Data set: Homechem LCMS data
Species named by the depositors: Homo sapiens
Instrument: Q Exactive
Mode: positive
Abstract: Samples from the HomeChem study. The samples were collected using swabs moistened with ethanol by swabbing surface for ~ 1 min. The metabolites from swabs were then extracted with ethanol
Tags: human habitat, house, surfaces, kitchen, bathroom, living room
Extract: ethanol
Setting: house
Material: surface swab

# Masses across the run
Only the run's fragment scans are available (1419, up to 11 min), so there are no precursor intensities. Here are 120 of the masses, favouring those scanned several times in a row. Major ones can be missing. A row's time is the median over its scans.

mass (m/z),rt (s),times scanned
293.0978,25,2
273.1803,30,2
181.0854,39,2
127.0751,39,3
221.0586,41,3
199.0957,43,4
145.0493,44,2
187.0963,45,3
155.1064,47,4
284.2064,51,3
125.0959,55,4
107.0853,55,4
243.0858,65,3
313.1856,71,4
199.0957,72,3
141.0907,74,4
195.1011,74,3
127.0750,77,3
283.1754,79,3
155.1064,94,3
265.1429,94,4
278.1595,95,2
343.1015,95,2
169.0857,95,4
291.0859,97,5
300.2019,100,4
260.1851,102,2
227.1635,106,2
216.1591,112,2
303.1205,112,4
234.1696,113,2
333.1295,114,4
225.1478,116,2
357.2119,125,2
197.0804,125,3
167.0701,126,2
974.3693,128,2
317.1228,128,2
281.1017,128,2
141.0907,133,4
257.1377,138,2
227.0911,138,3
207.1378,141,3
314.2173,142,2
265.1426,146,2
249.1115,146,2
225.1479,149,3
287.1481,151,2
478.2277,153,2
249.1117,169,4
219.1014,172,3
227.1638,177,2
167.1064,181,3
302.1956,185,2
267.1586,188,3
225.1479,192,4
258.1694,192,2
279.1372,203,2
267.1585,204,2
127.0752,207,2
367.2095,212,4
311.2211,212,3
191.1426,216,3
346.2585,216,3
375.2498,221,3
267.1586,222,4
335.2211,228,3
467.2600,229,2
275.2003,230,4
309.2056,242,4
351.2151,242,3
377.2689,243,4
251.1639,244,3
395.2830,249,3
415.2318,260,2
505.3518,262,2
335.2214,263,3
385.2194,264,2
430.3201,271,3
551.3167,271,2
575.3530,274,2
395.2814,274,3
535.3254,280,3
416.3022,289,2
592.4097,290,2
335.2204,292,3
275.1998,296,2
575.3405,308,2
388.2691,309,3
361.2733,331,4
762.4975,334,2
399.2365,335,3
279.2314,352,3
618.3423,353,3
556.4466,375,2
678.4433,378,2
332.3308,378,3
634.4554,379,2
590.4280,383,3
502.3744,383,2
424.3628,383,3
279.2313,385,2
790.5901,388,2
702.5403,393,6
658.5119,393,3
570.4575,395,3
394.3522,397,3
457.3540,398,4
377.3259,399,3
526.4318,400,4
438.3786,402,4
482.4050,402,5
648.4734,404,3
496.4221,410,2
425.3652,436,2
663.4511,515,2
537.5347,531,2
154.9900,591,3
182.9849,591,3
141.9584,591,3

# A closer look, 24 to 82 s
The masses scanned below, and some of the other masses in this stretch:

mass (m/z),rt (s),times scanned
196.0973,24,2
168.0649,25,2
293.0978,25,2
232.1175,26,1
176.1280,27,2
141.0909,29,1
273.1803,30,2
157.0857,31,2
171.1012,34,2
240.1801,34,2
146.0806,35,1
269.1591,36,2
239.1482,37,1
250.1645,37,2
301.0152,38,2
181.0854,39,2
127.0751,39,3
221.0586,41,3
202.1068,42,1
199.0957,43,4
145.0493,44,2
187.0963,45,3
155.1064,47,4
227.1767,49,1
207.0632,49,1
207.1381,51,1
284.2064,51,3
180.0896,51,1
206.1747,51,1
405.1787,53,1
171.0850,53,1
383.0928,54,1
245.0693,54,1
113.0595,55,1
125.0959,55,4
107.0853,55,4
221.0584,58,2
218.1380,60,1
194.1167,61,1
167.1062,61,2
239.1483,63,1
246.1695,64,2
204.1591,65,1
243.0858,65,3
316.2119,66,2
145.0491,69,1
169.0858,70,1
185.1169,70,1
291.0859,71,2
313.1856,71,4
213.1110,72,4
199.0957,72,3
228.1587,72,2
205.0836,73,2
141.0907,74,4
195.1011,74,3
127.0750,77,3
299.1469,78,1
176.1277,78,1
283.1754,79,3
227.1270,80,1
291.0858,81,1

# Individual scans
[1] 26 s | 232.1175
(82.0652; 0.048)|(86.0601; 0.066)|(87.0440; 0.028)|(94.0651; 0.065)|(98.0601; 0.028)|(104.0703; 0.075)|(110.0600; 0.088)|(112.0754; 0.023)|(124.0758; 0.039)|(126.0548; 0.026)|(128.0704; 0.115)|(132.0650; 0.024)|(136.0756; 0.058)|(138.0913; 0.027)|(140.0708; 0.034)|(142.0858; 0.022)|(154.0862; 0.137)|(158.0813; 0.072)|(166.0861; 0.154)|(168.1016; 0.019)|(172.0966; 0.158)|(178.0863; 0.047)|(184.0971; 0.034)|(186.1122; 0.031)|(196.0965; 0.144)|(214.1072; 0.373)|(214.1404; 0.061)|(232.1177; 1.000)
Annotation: Composition C10H18NO5+; not identified further. (p = 1.00).
Peak assignments:
82.0652 = C5H8N+
86.0601 = C4H8NO+
87.0440 = C4H7O2+
94.0651 = C6H8N+
98.0601 = C5H8NO+
104.0703 = C4H10NO2+
110.0600 = C6H8NO+
112.0754 = C6H10NO+
124.0758 = C7H10NO+
126.0548 = C6H8NO2+
128.0704 = C6H10NO2+
132.0650 = C5H10NO3+
136.0756 = C8H10NO+
138.0913 = C8H12NO+ (C2H6O4 lost)
140.0708 = C7H10NO2+ (C3H8O3 lost)
142.0858 = C7H12NO2+ (C3H6O3 lost)
154.0862 = C8H12NO2+ (C2H6O3 lost)
158.0813 = C7H12NO3+ (C3H6O2 lost)
166.0861 = C9H12NO2+
168.1016 = C9H14NO2+ (CH2O2 + H2O lost)
172.0966 = C8H14NO3+ (C2H4O2 lost)
178.0863 = C10H12NO2+ (3 H2O lost)
184.0971 = C9H14NO3+ (CH4O2 lost)
186.1122 = C9H16NO3+ (CH2O2 lost)
196.0965 = C10H14NO3+ (2 H2O lost)
214.1072 = C10H16NO4+ (H2O lost)
232.1177 = C10H18NO5+ (precursor)

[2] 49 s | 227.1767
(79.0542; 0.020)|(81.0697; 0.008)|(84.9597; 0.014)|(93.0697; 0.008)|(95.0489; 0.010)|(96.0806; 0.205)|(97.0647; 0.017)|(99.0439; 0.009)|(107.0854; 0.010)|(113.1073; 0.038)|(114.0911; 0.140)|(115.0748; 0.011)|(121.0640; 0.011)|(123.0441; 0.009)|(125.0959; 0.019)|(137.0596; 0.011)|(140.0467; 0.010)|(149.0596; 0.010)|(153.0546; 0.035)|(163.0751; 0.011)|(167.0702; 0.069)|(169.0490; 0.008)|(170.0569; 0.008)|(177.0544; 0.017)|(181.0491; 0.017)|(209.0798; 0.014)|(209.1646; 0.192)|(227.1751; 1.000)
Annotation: Possibly a dimer of the ion at 114.0911. Small ions: 115.0748 C6H11O2+, 114.0911 C6H12NO+, 113.1073 C6H13N2+, 97.0647 C6H9O+, 96.0806 C6H10N+, 79.0542 C6H7+.

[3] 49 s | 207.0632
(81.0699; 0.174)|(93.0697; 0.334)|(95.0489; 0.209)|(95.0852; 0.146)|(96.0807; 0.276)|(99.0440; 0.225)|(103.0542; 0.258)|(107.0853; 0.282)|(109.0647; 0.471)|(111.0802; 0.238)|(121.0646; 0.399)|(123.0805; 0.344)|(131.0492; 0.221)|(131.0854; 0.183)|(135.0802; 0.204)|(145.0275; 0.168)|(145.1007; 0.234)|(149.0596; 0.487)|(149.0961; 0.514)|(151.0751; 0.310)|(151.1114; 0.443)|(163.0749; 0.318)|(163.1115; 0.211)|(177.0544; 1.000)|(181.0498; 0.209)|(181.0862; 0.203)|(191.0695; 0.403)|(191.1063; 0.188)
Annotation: Best ion formula, uncertain: C9H12NaO4+. This ion alone may not settle the call.

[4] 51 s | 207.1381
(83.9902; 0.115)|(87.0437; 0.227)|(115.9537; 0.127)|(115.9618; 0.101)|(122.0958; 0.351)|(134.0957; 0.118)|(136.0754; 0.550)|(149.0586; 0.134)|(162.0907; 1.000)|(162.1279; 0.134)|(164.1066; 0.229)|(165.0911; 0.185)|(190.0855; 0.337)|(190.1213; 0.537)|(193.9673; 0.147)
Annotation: Composition C13H19O2+; not identified further. A better scan would help confirm this. Much of the strong signal is not assigned to this ion.

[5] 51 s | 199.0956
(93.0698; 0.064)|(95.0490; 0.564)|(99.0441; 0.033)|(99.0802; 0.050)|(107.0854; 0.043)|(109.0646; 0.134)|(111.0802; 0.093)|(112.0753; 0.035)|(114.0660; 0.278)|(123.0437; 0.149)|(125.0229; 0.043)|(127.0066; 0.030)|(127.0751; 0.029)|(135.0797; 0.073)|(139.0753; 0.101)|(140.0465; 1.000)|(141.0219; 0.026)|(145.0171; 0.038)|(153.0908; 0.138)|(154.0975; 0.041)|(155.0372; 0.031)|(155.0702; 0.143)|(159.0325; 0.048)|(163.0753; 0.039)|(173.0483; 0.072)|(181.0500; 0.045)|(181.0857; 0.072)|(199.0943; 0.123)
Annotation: C10H15O4+; most likely C10H14O4 as [M+H]+. No structure assigned. A better scan would help confirm this. (p = 0.80).
Peak assignments:
93.0698 = C7H9+
95.0490 = C6H7O+
99.0802 = C6H11O+
107.0854 = C8H11+ (C2H4O4 lost)
109.0646 = C7H9O+ (C3H6O3 lost)
111.0802 = C7H11O+ (C3H4O3 lost)
123.0437 = C7H7O2+ (C3H8O2 lost)
125.0229 = C6H5O3+ (C4H10O lost)
135.0797 = C9H11O+ (CH2O2 + H2O lost)
139.0753 = C8H11O2+ (C2H4O2 lost)
140.0465 = C7H8O3+•
153.0908 = C9H13O2+ (CH2O2 lost)
155.0702 = C8H11O3+ (C2H4O lost)
181.0857 = C10H13O3+ (H2O lost)
199.0943 = C10H15O4+ (precursor)

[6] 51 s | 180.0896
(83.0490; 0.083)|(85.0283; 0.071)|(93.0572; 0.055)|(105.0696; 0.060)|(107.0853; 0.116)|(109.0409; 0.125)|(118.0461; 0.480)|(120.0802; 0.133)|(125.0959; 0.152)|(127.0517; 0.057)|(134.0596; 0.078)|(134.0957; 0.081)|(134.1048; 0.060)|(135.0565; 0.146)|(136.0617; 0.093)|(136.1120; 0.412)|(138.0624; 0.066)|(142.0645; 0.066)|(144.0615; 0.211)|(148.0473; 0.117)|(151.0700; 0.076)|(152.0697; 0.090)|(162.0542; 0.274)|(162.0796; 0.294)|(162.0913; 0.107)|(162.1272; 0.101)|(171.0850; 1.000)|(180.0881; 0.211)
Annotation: Precursor loses H2O to 162.0796. Small ions: 136.0617 C5H6N5+, 134.0957 C9H12N+, 120.0802 C8H10N+, 107.0853 C8H11+, 105.0696 C8H9+.

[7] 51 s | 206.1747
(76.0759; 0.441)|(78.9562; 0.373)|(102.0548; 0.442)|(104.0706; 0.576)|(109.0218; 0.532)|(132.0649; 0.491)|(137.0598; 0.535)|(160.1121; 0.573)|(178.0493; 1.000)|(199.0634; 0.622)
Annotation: C10H24NO3+; most likely C10H23NO3 as [M+H]+. No structure assigned.

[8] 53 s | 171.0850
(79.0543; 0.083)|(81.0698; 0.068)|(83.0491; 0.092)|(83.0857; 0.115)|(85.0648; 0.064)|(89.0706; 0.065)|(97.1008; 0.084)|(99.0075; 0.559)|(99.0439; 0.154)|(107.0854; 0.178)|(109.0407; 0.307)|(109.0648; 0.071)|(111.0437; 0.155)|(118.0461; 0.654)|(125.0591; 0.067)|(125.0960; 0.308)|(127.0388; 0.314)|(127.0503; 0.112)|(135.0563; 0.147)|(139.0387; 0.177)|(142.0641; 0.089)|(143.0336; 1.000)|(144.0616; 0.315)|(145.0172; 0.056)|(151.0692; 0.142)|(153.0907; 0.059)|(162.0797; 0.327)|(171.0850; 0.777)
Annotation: Small ions: 109.0648 C7H9O+, 107.0854 C8H11+, 97.1008 C7H13+, 89.0706 C3H9N2O+, 85.0648 C5H9O+, 83.0857 C6H11+, 83.0491 C5H7O+, 81.0698 C6H9+, 79.0543 C6H7+.

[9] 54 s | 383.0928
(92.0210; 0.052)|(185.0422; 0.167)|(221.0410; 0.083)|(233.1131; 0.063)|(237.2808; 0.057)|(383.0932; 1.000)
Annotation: Best ion formula, uncertain: C15H20NaO10+. A better scan would help confirm this. (p = 0.87).
Peak assignments:
185.0422 = C6H10NaO5+
221.0410 = C9H10NaO5+
383.0932 = C15H20NaO10+ (precursor)
Structure candidates for C15H20O10 [M+Na]+, most likely first:
COc1cc(C(=O)O)c(OC)cc1OC1OC(CO)C(O)C(O)C1O (in silico), p=0.06
Glucosyringic acid, COc1cc(C(=O)O)cc(OC)c1OC1OC(CO)C(O)C(O)C1O, p=0.05
COc1cc(C(=O)OC2OC(CO)C(O)C(O)C2O)cc(O)c1OC, p=0.05
Benzoic acid + 1O, 2MeO, O-Hex, COc1cc(C(=O)OC2OC(CO)C(O)C(O)C2O)cc(OC)c1O, p=0.05
none of these, p=0.79

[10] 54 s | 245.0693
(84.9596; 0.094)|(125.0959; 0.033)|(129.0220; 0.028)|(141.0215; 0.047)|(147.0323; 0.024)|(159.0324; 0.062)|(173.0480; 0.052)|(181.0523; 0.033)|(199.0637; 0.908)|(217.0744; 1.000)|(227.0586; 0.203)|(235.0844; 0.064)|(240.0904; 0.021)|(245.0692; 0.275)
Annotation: Likely metal adduct ion. (p = 0.85)

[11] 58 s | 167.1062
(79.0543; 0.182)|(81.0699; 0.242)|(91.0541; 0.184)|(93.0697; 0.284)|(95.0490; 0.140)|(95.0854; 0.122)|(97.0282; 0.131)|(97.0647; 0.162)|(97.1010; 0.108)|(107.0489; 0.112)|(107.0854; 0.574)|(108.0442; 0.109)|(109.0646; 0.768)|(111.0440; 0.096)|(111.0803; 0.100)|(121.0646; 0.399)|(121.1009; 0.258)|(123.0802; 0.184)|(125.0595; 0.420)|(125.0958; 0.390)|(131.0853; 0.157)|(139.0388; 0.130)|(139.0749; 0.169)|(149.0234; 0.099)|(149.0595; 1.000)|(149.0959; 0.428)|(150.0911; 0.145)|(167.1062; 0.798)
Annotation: Composition C10H15O2+; not identified further. (p = 1.00).
Peak assignments:
79.0543 = C6H7+ (C4H8O2 lost)
81.0699 = C6H9+ (C4H6O2 lost)
91.0541 = C7H7+ (C3H8O2 lost)
93.0697 = C7H9+ (C3H6O2 lost)
95.0490 = C6H7O+ (C4H8O lost)
95.0854 = C7H11+ (C3H4O2 lost)
97.0282 = C5H5O2+ (C5H10 lost)
97.0647 = C6H9O+ (C4H6O lost)
97.1010 = C7H13+ (C3H2O2 lost)
107.0489 = C7H7O+ (C3H8O lost)
107.0854 = C8H11+ (C2H4O2 lost)
109.0646 = C7H9O+ (C3H6O lost)
111.0440 = C6H7O2+ (C4H8 lost)
111.0803 = C7H11O+ (C3H4O lost)
121.0646 = C8H9O+ (C2H6O lost)
121.1009 = C9H13+ (CH2O2 lost)
123.0802 = C8H11O+ (C2H4O lost)
125.0595 = C7H9O2+ (C3H6 lost)
131.0853 = C10H11+ (2 H2O lost)
139.0749 = C8H11O2+ (C2H4 lost)
149.0959 = C10H13O+ (H2O lost)
167.1062 = C10H15O2+ (precursor)

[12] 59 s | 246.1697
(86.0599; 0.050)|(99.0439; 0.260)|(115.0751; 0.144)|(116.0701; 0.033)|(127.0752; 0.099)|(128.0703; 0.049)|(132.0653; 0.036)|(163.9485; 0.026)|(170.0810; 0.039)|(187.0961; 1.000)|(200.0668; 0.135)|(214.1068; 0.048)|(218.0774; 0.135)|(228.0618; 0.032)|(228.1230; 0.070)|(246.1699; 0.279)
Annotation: C12H24NO4+; most likely C12H24NO4 as [M]+. No structure assigned. (p = 0.88).
Peak assignments:
86.0599 = C4H8NO+
99.0439 = C5H7O2+
115.0751 = C6H11O2+
127.0752 = C7H11O2+
128.0703 = C6H10NO2+
187.0961 = C9H15O4+ (C3H9N lost)
246.1699 = C12H24NO4+ (precursor)

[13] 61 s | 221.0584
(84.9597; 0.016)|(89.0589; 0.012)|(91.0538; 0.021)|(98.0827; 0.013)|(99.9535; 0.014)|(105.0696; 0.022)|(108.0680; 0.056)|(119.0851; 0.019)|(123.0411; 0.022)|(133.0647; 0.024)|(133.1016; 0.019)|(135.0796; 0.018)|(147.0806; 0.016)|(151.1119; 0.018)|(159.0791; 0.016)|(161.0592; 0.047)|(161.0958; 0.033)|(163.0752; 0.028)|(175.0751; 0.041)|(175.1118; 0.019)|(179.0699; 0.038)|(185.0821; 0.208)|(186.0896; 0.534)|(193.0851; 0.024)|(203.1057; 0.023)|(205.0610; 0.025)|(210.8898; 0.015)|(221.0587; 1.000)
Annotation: C10H10ClN4+; most likely C10H9ClN4 as [M+H]+. No structure assigned. A better scan would help confirm this. (p = 0.78).
Peak assignments:
91.0538 = C7H7+
105.0696 = C8H9+
108.0680 = C6H8N2+•
185.0821 = C10H9N4+ (HCl lost)
186.0896 = C10H10N4+•
221.0587 = C10H10ClN4+ (precursor)

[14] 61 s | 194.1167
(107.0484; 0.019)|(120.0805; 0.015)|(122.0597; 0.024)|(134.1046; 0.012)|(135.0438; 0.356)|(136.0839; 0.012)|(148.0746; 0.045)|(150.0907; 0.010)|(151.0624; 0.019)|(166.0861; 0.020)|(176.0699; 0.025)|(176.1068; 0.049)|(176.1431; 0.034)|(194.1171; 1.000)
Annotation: C11H16NO2+; most likely C11H15NO2 as [M+H]+. No structure assigned. (p = 0.84).
Peak assignments:
107.0484 = C7H7O+ (C4H9NO lost)
120.0805 = C8H10N+ (C3H6O2 lost)
122.0597 = C7H8NO+ (C4H8O lost)
135.0438 = C8H7O2+ (C3H9N lost)
148.0746 = C9H10NO+ (C2H6O lost)
166.0861 = C9H12NO2+ (C2H4 lost)
176.1068 = C11H14NO+ (H2O lost)
194.1171 = C11H16NO2+ (precursor)
Structure candidates for C11H15NO2 [M+H]+, most likely first:
2-phenyl-2-(propylamino)acetic acid, CCCNC(C(=O)O)c1ccccc1, p=0.13
2-phenyl-2-(trimethylazaniumyl)acetate, C[N+](C)(C)C(C(=O)[O-])c1ccccc1, p=0.07
none of these, p=0.80

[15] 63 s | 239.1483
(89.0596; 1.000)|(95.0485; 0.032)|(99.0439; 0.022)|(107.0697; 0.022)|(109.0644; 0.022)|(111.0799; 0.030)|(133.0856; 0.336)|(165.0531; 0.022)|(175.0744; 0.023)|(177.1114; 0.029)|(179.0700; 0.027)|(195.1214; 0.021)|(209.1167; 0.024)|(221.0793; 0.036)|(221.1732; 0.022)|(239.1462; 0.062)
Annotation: Likely pentaethylene glycol, OCCOCCOCCOCCOCCO (C10H22O6, [M+H]+). (p = 0.87).
Peak assignments:
89.0596 = C4H9O2+ (*CCOCCO)
133.0856 = C6H13O3+ (*CCOCCOCCO)
239.1462 = C10H23O6+ (precursor)
Structure candidates for C10H22O6 [M+H]+, most likely first:
pentaethylene glycol, OCCOCCOCCOCCOCCO, p=0.87
none of these, p=0.13

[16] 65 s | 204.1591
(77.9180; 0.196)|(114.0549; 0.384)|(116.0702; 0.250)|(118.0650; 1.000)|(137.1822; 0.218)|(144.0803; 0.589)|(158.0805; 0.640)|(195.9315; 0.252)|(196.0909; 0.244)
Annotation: Composition C10H22NO3+; not identified further. A better scan would help confirm this.

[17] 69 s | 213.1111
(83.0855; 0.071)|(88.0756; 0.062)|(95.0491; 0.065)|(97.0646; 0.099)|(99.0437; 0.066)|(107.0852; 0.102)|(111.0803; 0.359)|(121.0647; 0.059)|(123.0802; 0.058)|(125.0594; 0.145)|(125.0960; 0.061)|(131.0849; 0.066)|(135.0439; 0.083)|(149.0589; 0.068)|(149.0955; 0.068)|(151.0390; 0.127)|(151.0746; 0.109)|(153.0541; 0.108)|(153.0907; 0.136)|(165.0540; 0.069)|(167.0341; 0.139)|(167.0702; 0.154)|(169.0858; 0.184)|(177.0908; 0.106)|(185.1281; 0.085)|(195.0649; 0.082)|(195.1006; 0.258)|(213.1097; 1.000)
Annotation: Precursor loses H2O to 195.1006, 2 H2O to 177.0908, C2H6O to 167.0702, C2H4O2 to 153.0907. Small ions: 169.0858 C9H13O3+, 167.0702 C9H11O3+, 153.0541 C8H9O3+, 149.0955 C10H13O+, 125.0594 C7H9O2+, 123.0802 C8H11O+, 121.0647 C8H9O+, 111.0803 C7H11O+, 107.0852 C8H11+, 99.0437 C5H7O2+, 97.0646 C6H9O+, 95.0491 C6H7O+, 88.0756 C4H10NO+, 83.0855 C6H11+.

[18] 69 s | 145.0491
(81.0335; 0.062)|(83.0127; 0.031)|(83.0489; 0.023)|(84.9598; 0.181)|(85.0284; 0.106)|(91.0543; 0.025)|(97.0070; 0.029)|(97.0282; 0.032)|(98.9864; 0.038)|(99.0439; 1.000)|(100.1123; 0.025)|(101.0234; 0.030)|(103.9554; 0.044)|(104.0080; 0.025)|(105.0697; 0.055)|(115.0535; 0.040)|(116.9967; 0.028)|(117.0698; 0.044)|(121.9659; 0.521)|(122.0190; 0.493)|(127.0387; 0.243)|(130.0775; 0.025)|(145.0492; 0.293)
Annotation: Composition C6H9O4+; not identified further. A better scan would help confirm this. (p = 0.98).
Peak assignments:
81.0335 = C5H5O+ (CH2O2 + H2O lost)
85.0284 = C4H5O2+ (C2H4O2 lost)
99.0439 = C5H7O2+ (CH2O2 lost)
127.0387 = C6H7O3+ (H2O lost)
145.0492 = C6H9O4+ (precursor)

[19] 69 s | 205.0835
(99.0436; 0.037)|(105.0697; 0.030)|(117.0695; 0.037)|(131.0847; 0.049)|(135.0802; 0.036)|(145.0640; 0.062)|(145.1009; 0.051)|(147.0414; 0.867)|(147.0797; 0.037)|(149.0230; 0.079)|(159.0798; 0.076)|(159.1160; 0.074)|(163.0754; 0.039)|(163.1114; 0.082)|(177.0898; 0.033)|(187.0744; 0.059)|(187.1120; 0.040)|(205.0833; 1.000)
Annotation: Best ion formula, uncertain: C10H14NaO3+. (p = 0.73).
Peak assignments:
99.0436 = C5H7O2+
117.0695 = C9H9+
131.0847 = C10H11+
135.0802 = C9H11O+ (CH3NaO2 lost)
145.0640 = C10H9O+
147.0414 = C7H8NaO2+ (C3H6O lost)
147.0797 = C10H11O+
163.0754 = C10H11O2+
205.0833 = C10H14NaO3+ (precursor)
Structure candidates for C10H14O3 [M+Na]+, most likely first:
2,2,6-trimethyl-7,7a-dihydro-3aH-1,3-benzodioxol-4-one, CC1=CC(=O)C2OC(C)(C)OC2C1, p=0.09
2,2-dimethyl-4,4a,8,8a-tetrahydro-1,3-benzodioxin-5-one, CC1(C)OCC2C(=O)C=CCC2O1, p=0.07
5-[(4S)-2,2-dimethyl-1,3-dioxolan-4-yl]penta-2,4-dienal, CC1(C)OCC(C=CC=CC=O)O1, p=0.06
2,2,3a-trimethyl-4,7a-dihydro-1,3-benzodioxol-5-one, CC1(C)OC2C=CC(=O)CC2(C)O1, p=0.04
2,2,7a-trimethyl-3a,4-dihydro-1,3-benzodioxol-5-one, CC1(C)OC2CC(=O)C=CC2(C)O1, p=0.03
none of these, p=0.71

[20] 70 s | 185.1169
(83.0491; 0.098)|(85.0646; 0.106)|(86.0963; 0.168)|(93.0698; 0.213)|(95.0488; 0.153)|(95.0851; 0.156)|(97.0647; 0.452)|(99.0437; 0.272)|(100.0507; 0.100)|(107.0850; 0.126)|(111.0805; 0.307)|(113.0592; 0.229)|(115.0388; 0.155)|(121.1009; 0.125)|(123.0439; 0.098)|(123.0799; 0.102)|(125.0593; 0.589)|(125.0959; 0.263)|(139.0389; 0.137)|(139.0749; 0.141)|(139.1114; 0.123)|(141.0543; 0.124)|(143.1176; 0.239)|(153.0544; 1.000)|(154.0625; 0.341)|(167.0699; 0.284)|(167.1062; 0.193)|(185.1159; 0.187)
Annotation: Precursor loses H2O to 167.1062, CH2O2 to 139.1114, C2H6O to 139.0749, CH2O2 + H2O to 121.1009. Small ions: 143.1176 C7H15N2O+, 141.0543 C7H9O3+, 139.1114 C9H15O+, 125.0593 C7H9O2+, 123.0799 C8H11O+, 121.1009 C9H13+, 115.0388 C5H7O3+, 113.0592 C6H9O2+, 111.0805 C7H11O+, 107.0850 C8H11+, 99.0437 C5H7O2+, 97.0647 C6H9O+, 95.0851 C7H11+, 95.0488 C6H7O+, 93.0698 C7H9+, 85.0646 C5H9O+, 83.0491 C5H7O+.

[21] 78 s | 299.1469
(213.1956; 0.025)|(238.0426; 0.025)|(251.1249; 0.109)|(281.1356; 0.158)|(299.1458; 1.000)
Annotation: C13H24NaO6+; most likely C13H24O6 as [M+Na]+. No structure assigned. A better scan would help confirm this. (p = 0.84).
Peak assignments:
251.1249 = C12H20NaO4+ (CH4O2 lost)
281.1356 = C13H22NaO5+ (H2O lost)
299.1458 = C13H24NaO6+ (precursor)

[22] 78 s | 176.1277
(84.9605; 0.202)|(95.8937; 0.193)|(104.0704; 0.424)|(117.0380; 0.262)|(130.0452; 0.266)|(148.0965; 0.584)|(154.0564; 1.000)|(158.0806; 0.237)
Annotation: Composition C8H18NO3+; not identified further. A better scan would help confirm this.

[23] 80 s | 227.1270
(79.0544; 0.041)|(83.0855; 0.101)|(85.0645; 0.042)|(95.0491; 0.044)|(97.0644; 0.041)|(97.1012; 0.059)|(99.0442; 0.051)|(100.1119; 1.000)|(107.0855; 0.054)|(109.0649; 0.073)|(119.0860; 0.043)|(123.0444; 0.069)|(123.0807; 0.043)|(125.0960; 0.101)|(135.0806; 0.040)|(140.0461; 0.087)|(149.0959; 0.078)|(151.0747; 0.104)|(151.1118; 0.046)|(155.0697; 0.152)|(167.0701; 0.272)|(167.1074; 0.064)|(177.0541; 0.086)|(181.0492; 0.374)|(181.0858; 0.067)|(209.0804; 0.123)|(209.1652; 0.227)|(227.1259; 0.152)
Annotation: C12H19O4+; most likely C12H18O4 as [M+H]+. No structure assigned. Much of the strong signal is not assigned to this ion.

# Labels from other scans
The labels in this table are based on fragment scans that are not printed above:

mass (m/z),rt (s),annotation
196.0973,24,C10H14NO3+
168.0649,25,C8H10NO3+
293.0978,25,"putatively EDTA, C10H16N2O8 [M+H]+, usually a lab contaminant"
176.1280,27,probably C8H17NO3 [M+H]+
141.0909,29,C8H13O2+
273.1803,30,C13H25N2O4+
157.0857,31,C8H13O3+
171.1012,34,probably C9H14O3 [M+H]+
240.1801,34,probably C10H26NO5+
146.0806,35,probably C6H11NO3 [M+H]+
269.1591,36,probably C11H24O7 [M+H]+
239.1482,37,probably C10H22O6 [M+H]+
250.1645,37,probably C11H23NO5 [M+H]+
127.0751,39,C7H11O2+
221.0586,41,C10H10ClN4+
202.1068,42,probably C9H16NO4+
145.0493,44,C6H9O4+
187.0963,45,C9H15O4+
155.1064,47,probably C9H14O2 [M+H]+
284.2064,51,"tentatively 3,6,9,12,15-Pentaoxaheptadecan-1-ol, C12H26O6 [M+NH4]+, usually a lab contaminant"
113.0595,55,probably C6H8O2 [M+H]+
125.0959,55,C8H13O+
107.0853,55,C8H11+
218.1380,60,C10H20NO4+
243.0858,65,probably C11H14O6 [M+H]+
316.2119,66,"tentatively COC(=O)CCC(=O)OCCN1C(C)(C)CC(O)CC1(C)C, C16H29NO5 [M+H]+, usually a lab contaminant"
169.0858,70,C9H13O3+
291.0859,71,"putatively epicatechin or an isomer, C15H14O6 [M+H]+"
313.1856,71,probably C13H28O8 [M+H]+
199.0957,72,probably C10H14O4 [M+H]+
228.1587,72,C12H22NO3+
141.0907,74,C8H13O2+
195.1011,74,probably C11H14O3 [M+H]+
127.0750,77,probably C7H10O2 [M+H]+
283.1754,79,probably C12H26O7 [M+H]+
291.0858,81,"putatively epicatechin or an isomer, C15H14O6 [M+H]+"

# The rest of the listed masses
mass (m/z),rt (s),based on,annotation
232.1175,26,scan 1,C10H18NO5+
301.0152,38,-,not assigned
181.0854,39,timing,probably [M+H-H2O]+ of the molecule that gives 199.0957 (C10H14O4)
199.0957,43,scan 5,probably C10H14O4 [M+H]+
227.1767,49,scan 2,not assigned
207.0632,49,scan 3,tentatively C9H12NaO4+
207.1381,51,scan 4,probably C13H19O2+ (the spectrum may be mixed)
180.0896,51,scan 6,not assigned
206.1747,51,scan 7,probably C10H23NO3 [M+H]+
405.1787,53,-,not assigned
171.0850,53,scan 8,not assigned
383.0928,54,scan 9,tentatively C15H20NaO10+
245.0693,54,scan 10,probably a metal adduct ion
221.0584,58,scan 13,probably C10H9ClN4 [M+H]+
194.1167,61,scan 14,probably C11H15NO2 [M+H]+
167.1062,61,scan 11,C10H15O2+
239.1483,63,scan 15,"likely pentaethylene glycol, C10H22O6 [M+H]+, usually a lab contaminant"
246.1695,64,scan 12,probably C12H24NO4 [M]+
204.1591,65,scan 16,probably C10H22NO3+
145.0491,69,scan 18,probably C6H9O4+
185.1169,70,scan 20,not assigned
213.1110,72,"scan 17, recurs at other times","not assigned (perhaps background, or a peak's tail)"
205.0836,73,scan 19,tentatively C10H14NaO3+
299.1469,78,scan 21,probably C13H24O6 [M+Na]+
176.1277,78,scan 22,probably C8H18NO3+
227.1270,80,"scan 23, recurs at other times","probably C12H18O4 [M+H]+ (the spectrum may be mixed) (perhaps background, or a peak's tail)"

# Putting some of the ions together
- At 43 s, 2 masses probably come from one molecule, C10H14O4: 199.0957 [M+H]+ and 181.0854 [M+H-H2O]+.